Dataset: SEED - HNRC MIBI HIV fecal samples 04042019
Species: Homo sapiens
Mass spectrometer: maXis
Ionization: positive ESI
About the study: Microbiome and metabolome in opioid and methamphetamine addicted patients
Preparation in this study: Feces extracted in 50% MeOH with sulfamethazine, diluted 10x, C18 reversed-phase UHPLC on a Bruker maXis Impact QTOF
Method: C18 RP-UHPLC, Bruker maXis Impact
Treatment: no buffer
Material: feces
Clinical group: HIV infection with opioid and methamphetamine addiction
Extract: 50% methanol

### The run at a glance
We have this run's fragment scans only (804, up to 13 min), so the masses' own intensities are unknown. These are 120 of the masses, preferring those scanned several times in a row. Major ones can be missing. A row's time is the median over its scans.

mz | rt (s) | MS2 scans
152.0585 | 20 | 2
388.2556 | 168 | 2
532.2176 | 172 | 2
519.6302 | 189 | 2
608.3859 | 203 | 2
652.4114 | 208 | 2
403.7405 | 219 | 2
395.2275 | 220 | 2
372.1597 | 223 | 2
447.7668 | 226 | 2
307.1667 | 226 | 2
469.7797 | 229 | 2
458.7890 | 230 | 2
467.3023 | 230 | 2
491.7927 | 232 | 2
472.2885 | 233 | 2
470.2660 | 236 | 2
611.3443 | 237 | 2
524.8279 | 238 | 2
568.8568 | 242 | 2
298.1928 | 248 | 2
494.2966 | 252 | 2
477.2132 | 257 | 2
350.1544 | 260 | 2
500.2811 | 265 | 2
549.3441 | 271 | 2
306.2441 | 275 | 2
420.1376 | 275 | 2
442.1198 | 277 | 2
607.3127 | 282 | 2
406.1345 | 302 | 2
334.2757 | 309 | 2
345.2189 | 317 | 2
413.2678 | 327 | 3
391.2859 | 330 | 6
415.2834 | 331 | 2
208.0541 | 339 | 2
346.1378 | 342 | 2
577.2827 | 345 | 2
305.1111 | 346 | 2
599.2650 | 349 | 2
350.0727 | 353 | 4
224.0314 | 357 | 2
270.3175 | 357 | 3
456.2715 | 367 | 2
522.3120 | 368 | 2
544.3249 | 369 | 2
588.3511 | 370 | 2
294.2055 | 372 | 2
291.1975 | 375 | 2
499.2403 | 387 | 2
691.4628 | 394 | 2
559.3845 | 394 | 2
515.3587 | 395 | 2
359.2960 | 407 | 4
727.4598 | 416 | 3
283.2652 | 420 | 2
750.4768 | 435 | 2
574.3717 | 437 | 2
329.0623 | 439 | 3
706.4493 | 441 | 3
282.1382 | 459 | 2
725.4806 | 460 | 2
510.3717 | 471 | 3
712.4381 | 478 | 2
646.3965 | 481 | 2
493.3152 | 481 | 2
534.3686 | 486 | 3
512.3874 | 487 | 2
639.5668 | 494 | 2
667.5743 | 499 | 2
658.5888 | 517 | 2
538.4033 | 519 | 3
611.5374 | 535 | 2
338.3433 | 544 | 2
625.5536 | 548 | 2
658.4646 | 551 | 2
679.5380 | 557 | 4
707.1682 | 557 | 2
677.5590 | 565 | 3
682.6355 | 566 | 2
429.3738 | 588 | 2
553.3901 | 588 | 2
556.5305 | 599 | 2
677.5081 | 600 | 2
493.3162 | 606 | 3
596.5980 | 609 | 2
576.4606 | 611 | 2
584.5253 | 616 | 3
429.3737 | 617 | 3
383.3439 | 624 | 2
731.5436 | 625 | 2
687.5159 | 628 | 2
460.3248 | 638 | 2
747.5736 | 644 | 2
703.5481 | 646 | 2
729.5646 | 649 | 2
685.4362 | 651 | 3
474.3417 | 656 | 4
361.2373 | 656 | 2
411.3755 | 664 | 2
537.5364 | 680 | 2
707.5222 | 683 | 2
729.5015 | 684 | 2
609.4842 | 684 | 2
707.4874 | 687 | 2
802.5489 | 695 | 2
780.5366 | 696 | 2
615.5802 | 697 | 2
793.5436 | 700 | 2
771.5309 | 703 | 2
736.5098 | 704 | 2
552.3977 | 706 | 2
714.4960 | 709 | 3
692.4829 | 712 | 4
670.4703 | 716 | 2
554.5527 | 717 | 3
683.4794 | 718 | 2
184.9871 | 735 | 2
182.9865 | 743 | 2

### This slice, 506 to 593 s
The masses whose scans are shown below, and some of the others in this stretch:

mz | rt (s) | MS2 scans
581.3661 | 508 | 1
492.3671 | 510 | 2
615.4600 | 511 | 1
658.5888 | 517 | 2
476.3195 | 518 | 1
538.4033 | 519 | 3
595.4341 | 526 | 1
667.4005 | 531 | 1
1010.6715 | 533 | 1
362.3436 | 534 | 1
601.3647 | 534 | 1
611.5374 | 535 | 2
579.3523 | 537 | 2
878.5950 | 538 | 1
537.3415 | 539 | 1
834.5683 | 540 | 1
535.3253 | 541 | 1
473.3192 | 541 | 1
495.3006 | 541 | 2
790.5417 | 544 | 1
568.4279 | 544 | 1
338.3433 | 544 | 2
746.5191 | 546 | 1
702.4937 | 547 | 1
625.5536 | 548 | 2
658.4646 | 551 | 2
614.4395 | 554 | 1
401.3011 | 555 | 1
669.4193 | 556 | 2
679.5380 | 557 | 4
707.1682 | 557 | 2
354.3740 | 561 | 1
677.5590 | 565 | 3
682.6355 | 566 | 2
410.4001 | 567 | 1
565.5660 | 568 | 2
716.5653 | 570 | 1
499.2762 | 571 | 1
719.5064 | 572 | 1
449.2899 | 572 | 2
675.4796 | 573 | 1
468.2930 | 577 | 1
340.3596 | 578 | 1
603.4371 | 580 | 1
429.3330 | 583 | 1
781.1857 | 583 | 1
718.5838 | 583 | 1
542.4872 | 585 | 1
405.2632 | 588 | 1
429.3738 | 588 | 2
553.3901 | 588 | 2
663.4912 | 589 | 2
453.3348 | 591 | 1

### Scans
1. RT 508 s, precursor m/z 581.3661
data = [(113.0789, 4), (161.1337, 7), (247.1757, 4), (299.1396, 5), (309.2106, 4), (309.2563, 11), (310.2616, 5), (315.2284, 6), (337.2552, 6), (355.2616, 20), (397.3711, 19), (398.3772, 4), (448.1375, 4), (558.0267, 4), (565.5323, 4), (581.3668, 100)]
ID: Likely formula C30H54O9 ([M+Na]+, ion C30H54NaO9+). Another ion of the same compound would help confirm this.
Peak formulas, by exact mass: 161.1337: C12H17+; 309.2106: C18H29O4+; 355.2616: C22H36NaO2+; 397.3711: C25H49O3+; 581.3668: C30H54NaO9+ precursor

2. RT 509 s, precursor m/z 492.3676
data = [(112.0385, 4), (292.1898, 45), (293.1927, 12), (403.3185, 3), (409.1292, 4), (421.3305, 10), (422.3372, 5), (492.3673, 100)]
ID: Likely formula C27H51NO5 ([M+Na]+, ion C27H51NNaO5+).
Peak formulas, by exact mass: 112.0385: C3H7NNaO2+; 292.1898: C15H27NNaO3+; 421.3305: C24H46NaO4+ (loss of C3H5NO); 492.3673: C27H51NNaO5+ precursor

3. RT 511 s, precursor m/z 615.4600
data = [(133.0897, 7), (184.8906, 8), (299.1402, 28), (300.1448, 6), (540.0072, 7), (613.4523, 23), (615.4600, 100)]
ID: Tentative composition C36H64NaO6+. This scan alone may not settle the call.

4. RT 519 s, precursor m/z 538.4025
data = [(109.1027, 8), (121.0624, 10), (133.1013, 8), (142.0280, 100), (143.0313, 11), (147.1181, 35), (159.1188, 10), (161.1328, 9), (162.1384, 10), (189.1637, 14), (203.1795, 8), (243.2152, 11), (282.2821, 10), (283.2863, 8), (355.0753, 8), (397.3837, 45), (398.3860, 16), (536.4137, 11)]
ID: Likely formula C31H56NO4P ([M+H]+, ion C31H57NO4P+).
Peak formulas, by exact mass: 109.1027: C8H13+; 133.1013: C10H13+; 142.0280: C2H9NO4P+; 147.1181: C11H15+; 159.1188: C12H15+; 161.1328: C12H17+; 243.2152: C18H27+; 282.2821: C18H36NO+; 397.3837: C29H49+

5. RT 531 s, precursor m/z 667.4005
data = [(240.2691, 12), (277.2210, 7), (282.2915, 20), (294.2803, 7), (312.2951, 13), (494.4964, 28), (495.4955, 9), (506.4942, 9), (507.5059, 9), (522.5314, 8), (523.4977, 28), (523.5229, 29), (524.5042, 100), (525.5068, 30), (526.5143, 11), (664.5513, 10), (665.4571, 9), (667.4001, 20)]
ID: Tentative composition C34H60NaO11+. Another ion of the same compound would help confirm this. Much of the strong signal is not assigned to this ion.

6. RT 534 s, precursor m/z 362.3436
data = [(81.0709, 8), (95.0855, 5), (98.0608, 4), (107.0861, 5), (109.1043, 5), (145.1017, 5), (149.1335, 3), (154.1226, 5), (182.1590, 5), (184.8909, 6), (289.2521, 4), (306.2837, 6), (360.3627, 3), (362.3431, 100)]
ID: Tentative composition C24H44NO+.
Peak formulas, by exact mass: 81.0709: C6H9+; 95.0855: C7H11+; 98.0608: C5H8NO+; 107.0861: C8H11+; 145.1017: C11H13+; 149.1335: C11H17+; 306.2837: C20H36NO+ (loss of C4H8); 362.3431: C24H44NO+ precursor

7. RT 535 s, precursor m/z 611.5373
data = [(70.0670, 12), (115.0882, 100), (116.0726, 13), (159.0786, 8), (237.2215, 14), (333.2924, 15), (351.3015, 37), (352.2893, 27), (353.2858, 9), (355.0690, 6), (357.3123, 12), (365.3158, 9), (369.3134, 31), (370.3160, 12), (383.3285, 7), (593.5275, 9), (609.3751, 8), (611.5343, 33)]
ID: Likely formula C36H70N2O5 ([M+H]+, ion C36H71N2O5+). Likely class: Carboxylic acids and derivatives.
Chance of each structure for C36H70N2O5 [M+H]+: 0.08 CCCCCCCCCCCCCC(CC(=O)NC(CCCN)C(=O)O)OC(=O)CCCCCCCCCCCC(C)C (in silico); 0.03 CCCCCCCCCCCCCCC(=O)OC(CCCCCCCCCCCCC)CC(=O)NC(CCCN)C(=O)O (in silico); 0.03 CC(C)CCCCCCCCCCCC(=O)OC(CCCCCCCCCCC(C)C)CC(=O)NC(CCCN)C(=O)O (in silico); 0.86 other
Peak formulas, by exact mass: 70.0670: C4H8N+; 115.0882: C5H11N2O+; 116.0726: C5H10NO2+; 159.0786: C6H11N2O3+; 237.2215: C16H29O+; 333.2924: C21H37N2O+; 351.3015: C21H39N2O2+; 352.2893: C21H38NO3+; 353.2858: C20H37N2O3+; 357.3123: C20H41N2O3+; 369.3134: C21H41N2O3+; 383.3285: C22H43N2O3+; 593.5275: C36H69N2O4+ (loss of H2O); 611.5343: C36H71N2O5+ precursor

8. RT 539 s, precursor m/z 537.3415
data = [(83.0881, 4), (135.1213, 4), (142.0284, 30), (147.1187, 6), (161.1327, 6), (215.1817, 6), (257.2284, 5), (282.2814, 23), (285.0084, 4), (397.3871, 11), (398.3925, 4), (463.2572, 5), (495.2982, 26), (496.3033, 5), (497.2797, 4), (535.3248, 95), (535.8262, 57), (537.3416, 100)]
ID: Tentative composition C28H50NaO8+. Another ion of the same compound would help confirm this.

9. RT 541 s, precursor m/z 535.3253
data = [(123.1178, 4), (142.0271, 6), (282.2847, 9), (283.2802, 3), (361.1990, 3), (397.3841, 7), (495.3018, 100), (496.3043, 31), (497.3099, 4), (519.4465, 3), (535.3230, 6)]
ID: Ranked ion formulas (unconfirmed): C28H48NaO8+ 0.16.

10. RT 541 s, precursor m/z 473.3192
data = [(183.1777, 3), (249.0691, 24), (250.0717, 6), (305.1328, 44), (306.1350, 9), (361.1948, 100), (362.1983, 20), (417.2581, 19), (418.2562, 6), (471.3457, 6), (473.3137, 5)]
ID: Likely formula C29H45O3P ([M+H]+, ion C29H46O3P+).
Chance of each structure for C29H45O3P [M+H]+: 0.25 CC(C)(C)c1ccc(OP(C)(=O)Oc2ccc(C(C)(C)C)cc2C(C)(C)C)c(C(C)(C)C)c1; 0.14 bis(2,4-ditert-butylphenyl) methyl phosphite, COP(Oc1ccc(C(C)(C)C)cc1C(C)(C)C)Oc1ccc(C(C)(C)C)cc1C(C)(C)C; 0.11 Cc1cc(C(C)(C)C)c(OP(O)Oc2ccc(C(C)(C)C)cc2C(C)(C)C)c(C(C)(C)C)c1; 0.50 other
Peak formulas, by exact mass: 249.0691: C13H14O3P+; 305.1328: C17H22O3P+; 361.1948: C21H30O3P+; 417.2581: C25H38O3P+ (loss of C4H8)

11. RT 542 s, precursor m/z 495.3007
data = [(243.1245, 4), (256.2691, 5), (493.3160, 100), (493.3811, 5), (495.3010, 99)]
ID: Elutes with scan 10, and the two masses fit one molecule, C29H45O3P, as [M+H]+ there and [M+Na]+ here. Without that clue: Tentative composition C33H39N2O2+. This scan alone may not settle the call.

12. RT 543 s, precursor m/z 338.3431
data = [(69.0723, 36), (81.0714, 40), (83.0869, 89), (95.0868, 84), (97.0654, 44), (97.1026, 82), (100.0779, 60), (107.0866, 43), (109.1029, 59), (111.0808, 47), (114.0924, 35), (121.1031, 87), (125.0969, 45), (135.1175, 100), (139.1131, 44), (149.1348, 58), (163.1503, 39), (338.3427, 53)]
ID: Likely formula C22H43NO ([M+H]+, ion C22H44NO+).
Peak formulas, by exact mass: 81.0714: C6H9+; 83.0869: C6H11+; 95.0868: C7H11+; 97.0654: C6H9O+; 97.1026: C7H13+; 100.0779: C5H10NO+; 107.0866: C8H11+; 109.1029: C8H13+; 111.0808: C7H11O+; 114.0924: C6H12NO+; 121.1031: C9H13+; 125.0969: C8H13O+; 135.1175: C10H15+; 139.1131: C9H15O+; 149.1348: C11H17+; 163.1503: C12H19+; 338.3427: C22H44NO+ precursor

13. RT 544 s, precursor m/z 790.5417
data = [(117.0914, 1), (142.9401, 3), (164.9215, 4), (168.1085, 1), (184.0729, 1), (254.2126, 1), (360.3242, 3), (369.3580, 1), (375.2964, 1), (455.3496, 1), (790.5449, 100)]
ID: Tentative composition C45H77NO8P+.
Chance of each structure for C45H76NO8P [M+H]+: 0.16 CCC=CCC=CCC=CCC=CCCCCC(=O)OCC(O)COP(=O)(O)OCCNC(=O)CCCCCCCCC=CCC=CCC=CCCCCC; 0.84 other
Peak formulas, by exact mass: 117.0914: C6H13O2+; 254.2126: C15H28NO2+; 369.3580: C27H45+; 790.5449: C45H77NO8P+ precursor

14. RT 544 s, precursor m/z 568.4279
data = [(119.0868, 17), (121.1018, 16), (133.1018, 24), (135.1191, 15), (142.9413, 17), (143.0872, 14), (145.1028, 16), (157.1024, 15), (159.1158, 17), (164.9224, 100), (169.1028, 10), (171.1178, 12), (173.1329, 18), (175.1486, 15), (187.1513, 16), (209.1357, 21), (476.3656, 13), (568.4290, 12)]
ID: By mass alone: 169.1028 C13H13+, 145.1028 C11H13+, 143.0872 C11H11+, 135.1191 C10H15+, 119.0868 C9H11+.

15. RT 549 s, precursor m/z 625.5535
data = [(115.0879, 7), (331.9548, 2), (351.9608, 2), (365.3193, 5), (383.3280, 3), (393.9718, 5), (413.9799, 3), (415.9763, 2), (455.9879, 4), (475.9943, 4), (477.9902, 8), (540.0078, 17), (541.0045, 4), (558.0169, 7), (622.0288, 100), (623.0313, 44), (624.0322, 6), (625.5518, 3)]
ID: The ion is C37H73N2O5+. Much of the strong signal is not assigned to this ion.

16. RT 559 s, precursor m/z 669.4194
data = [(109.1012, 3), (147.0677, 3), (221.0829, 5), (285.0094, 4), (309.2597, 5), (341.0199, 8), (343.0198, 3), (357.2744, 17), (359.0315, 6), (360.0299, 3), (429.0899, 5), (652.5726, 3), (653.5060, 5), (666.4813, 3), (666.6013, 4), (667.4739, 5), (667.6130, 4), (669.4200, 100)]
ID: Tentative composition C34H62NaO11+. Another ion of the same compound would help confirm this.

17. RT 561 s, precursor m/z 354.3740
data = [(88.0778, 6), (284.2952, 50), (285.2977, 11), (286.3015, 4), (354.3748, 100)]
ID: Likely amylamine-C18:0, CCCCCCCCCCCCCCCCCC(=O)NCCCCC or a close isomer (C23H47NO, [M+H]+).
Chance of each structure for C23H47NO [M+H]+: 0.40 amylamine-C18:0, CCCCCCCCCCCCCCCCCC(=O)NCCCCC; 0.11 N-(3-methylbutyl)octadecanamide, CCCCCCCCCCCCCCCCCC(=O)NCCC(C)C; 0.49 other
Peak formulas, by exact mass: 88.0778: C4H10NO+; 284.2952: C18H38NO+ (loss of C5H10); 354.3748: C23H48NO+ precursor

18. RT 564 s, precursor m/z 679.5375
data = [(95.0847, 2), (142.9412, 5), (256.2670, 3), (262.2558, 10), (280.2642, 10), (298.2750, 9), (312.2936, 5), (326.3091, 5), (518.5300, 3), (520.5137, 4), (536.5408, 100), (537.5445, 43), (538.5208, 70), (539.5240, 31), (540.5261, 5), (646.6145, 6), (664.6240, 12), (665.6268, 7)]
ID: A weak lead: PE-Cer 34:0;O3, C36H75N2O7P, [M+H]+. This scan alone may not settle the call.
Peak formulas, by exact mass: 262.2558: C18H32N+; 280.2642: C18H34NO+; 298.2750: C18H36NO2+; 312.2936: C19H38NO2+; 326.3091: C20H40NO2+; 520.5137: C34H66NO2+; 538.5208: C34H68NO3+

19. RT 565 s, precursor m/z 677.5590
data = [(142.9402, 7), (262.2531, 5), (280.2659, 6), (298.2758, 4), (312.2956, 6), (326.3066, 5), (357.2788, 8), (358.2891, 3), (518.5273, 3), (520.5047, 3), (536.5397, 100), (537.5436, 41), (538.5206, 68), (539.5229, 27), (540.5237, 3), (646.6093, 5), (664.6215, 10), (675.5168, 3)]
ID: Probably PE-Cer 35:0;O2, C37H77N2O6P, as [M+H]+.
Peak formulas, by exact mass: 262.2531: C18H32N+; 280.2659: C18H34NO+; 326.3066: C20H40NO2+

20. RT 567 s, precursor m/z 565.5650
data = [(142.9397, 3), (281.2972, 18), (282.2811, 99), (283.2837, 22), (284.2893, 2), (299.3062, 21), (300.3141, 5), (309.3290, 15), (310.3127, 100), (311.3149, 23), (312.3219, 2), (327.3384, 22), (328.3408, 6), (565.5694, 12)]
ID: Likely N-[2-(hexadecanoylamino)ethyl]octadecanamide, CCCCCCCCCCCCCCCCCC(=O)NCCNC(=O)CCCCCCCCCCCCCCC or a close isomer (C36H72N2O2, [M+H]+).
Peak formulas, by exact mass: 281.2972: C18H37N2+; 282.2811: C18H36NO+; 299.3062: C18H39N2O+; 309.3290: C20H41N2+; 310.3127: C20H40NO+; 327.3384: C20H43N2O+; 565.5694: C36H73N2O2+ precursor

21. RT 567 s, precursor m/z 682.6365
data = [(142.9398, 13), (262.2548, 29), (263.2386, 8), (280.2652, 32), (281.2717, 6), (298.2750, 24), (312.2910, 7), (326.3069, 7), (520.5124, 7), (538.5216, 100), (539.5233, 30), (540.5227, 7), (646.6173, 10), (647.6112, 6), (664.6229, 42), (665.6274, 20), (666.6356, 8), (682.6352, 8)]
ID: Likely formula C42H83NO5 ([M+H]+, ion C42H84NO5+).
Peak formulas, by exact mass: 262.2548: C18H32N+; 263.2386: C18H31O+; 280.2652: C18H34NO+; 298.2750: C18H36NO2+; 312.2910: C19H38NO2+; 326.3069: C20H40NO2+; 520.5124: C34H66NO2+; 538.5216: C34H68NO3+; 646.6173: C42H80NO3+ (loss of 2 H2O); 682.6352: C42H84NO5+ precursor

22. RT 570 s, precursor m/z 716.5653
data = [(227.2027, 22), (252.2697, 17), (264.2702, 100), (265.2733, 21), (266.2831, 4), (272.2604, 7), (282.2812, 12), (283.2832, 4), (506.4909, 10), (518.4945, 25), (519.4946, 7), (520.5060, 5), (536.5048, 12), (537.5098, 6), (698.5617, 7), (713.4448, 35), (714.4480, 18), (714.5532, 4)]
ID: Probably HexCer 34:1;O3, C40H77NO9, as [M+H]+.
Peak formulas, by exact mass: 227.2027: C14H27O2+; 252.2697: C17H34N+; 264.2702: C18H34N+; 272.2604: C16H34NO2+; 282.2812: C18H36NO+; 518.4945: C34H64NO2+; 519.4946: C38H63+; 536.5048: C34H66NO3+; 698.5617: C40H76NO8+ (loss of H2O)

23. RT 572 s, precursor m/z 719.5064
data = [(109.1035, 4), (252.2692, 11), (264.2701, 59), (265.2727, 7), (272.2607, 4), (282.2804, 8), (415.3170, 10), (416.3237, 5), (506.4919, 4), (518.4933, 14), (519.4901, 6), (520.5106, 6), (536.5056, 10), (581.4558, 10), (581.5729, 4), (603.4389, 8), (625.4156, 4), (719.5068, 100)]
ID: Tentative composition C40H72NaO9+. Another ion of the same compound would help confirm this.

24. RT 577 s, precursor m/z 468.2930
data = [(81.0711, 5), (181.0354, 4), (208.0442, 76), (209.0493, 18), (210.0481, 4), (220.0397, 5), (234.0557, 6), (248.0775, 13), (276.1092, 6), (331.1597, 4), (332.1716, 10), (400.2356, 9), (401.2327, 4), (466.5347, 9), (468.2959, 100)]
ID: By mass alone: 81.0711 C6H9+. Ranked ion formulas (unconfirmed): C23H43NNaO7+ 0.15.

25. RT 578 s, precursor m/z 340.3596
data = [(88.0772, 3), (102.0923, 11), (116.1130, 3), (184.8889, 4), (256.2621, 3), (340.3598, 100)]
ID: The ion is C22H46NO+.
Chance of each structure for C22H45NO [M+H]+: 0.23 Docosanamide, CCCCCCCCCCCCCCCCCCCCCC(N)=O; 0.07 N-hexylhexadecanamide, CCCCCCCCCCCCCCCC(=O)NCCCCCC; 0.70 other
Peak formulas, by exact mass: 88.0772: C4H10NO+; 102.0923: C5H12NO+; 340.3598: C22H46NO+ precursor

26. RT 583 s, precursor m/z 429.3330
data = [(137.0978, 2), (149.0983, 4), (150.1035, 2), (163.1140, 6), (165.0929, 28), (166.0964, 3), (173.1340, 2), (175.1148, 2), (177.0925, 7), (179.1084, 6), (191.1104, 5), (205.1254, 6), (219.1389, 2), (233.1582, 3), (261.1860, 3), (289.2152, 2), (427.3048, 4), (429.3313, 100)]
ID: By mass alone: 149.0983 C10H13O+.

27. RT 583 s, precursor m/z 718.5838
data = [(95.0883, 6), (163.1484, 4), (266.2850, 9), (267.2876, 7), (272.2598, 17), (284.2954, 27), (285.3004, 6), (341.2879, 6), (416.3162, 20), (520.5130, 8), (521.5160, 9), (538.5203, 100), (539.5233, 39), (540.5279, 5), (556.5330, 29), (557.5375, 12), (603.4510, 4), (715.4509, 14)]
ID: A weak lead: HexCer 34:0;O3, C40H79NO9, [M+H]+.
Peak formulas, by exact mass: 163.1484: C12H19+; 266.2850: C18H36N+; 272.2598: C16H34NO2+; 284.2954: C18H38NO+; 341.2879: C24H37O+; 520.5130: C34H66NO2+; 521.5160: C38H65+; 538.5203: C34H68NO3+; 556.5330: C34H70NO4+; 603.4510: C33H63O9+

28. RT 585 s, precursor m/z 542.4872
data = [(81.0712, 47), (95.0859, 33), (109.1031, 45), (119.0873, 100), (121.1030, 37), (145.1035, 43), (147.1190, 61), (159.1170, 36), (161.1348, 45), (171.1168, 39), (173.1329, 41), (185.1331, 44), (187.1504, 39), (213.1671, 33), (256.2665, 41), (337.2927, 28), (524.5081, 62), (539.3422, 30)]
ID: By mass alone: 161.1348 C12H17+, 147.1190 C11H15+, 145.1035 C11H13+, 121.1030 C9H13+, 119.0873 C9H11+, 109.1031 C8H13+, 81.0712 C6H9+.

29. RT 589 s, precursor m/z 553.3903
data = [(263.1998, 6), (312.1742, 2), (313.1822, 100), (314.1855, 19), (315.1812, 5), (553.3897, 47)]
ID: Likely formula C30H58O5S ([M+Na]+, ion C30H58NaO5S+).
Chance of each structure for C30H58O5S [M+Na]+: 0.37 Didodecyl 3,3'-sulphinylbispropionate, CCCCCCCCCCCCOC(=O)CC[S+]([O-])CCC(=O)OCCCCCCCCCCCC; 0.63 other
Peak formulas, by exact mass: 263.1998: C15H28NaO2+; 313.1822: C15H30NaO3S+; 553.3897: C30H58NaO5S+ precursor

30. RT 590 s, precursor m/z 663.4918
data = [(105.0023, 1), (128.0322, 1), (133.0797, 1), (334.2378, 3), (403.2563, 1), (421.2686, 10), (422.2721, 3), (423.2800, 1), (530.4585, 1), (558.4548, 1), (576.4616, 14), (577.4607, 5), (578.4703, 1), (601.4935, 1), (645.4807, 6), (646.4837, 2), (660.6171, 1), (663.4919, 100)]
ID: Tentatively Topostin D (D640), CCCCCCCCCCCCCC(CC(=O)NCC(=O)NC(CO)C(=O)O)OC(=O)CCCCCCCCCCCC(C)C or a related isomer (C36H68N2O7, [M+Na]+).
Peak formulas, by exact mass: 128.0322: C3H7NNaO3+; 334.2378: C18H33NNaO3+; 421.2686: C21H38N2NaO5+; 423.2800: C24H39O6+; 576.4616: C33H63NNaO5+ (loss of C3H5NO2); 601.4935: C35H66N2NaO4+ (loss of CH2O3); 663.4919: C36H68N2NaO7+ precursor

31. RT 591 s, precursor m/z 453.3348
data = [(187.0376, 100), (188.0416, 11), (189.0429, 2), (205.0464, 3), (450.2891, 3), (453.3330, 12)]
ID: Tentative composition C28H46NaO3+.
Chance of each structure for C28H46O3 [M+Na]+: 0.11 Cc1c(O)cc2c(c1C=O)OC(C)(CCCC(C)CCCC(C)CCCC(C)C)CC2; 0.10 Cc1cc(O)c(C=O)c2c1OC(C)(CCCC(C)CCCC(C)CCCC(C)C)CC2; 0.06 CC(=O)c1c(O)ccc2c1OC(C)(CCCC(C)CCCC(C)CCCC(C)C)CC2; 0.04 CC(=O)c1cc2c(cc1O)OC(C)(CCCC(C)CCCC(C)CCCC(C)C)CC2; 0.69 other
Peak formulas, by exact mass: 187.0376: C9H8NaO3+; 453.3330: C28H46NaO3+ precursor

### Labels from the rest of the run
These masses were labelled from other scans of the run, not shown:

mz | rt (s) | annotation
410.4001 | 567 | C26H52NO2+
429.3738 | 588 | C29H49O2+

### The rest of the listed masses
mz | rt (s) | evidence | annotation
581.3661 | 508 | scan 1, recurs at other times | probably C30H54O9 [M+Na]+ (perhaps background, or a peak's tail)
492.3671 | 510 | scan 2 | probably C27H51NO5 [M+Na]+
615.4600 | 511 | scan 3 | tentatively C36H64NaO6+
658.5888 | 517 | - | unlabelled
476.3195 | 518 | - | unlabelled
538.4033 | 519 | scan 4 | probably C31H56NO4P [M+H]+
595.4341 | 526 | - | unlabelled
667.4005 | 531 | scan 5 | tentatively C34H60NaO11+ (the spectrum may be mixed)
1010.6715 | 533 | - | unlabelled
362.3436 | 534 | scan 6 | tentatively C24H44NO+
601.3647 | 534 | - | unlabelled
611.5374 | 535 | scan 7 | probably C36H70N2O5 [M+H]+
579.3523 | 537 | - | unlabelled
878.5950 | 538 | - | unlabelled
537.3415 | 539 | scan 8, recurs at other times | tentatively C28H50NaO8+ (perhaps background, or a peak's tail)
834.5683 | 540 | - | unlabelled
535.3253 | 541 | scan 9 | unlabelled
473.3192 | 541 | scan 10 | probably C29H45O3P [M+H]+
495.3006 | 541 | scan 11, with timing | tentatively C33H39N2O2+, though it may just be [M+Na]+ of the molecule that gives 473.3192 (C29H45O3P)
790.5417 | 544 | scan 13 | tentatively C45H77NO8P+
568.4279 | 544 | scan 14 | unlabelled
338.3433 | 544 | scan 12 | probably C22H43NO [M+H]+
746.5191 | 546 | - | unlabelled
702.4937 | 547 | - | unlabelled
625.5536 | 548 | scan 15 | probably C37H73N2O5+ (the spectrum may be mixed)
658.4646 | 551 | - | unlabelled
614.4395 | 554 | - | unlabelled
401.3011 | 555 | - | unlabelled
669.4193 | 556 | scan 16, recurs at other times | tentatively C34H62NaO11+ (perhaps background, or a peak's tail)
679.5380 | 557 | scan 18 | tentatively PE-Cer 34:0;O3, C36H75N2O7P [M+H]+
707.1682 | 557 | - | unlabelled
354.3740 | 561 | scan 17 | likely amylamine-C18:0 or an isomer, C23H47NO [M+H]+
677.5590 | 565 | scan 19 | likely PE-Cer 35:0;O2, C37H77N2O6P [M+H]+
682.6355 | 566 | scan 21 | probably C42H83NO5 [M+H]+
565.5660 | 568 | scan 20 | likely N-[2-(hexadecanoylamino)ethyl]octadecanamide or an isomer, C36H72N2O2 [M+H]+, usually a lab contaminant
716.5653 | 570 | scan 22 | likely HexCer 34:1;O3, C40H77NO9 [M+H]+
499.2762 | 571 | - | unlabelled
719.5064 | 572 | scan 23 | tentatively C40H72NaO9+
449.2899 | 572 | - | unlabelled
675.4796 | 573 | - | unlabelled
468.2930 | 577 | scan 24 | unlabelled
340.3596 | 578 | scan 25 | C22H46NO+
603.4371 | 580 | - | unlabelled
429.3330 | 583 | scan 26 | unlabelled
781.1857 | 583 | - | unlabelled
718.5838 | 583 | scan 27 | tentatively HexCer 34:0;O3, C40H79NO9 [M+H]+
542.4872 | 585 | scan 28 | unlabelled
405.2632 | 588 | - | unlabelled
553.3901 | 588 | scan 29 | probably C30H58O5S [M+Na]+
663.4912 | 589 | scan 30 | tentatively Topostin D (D640) or an isomer, C36H68N2O7 [M+Na]+
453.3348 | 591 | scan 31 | tentatively C28H46NaO3+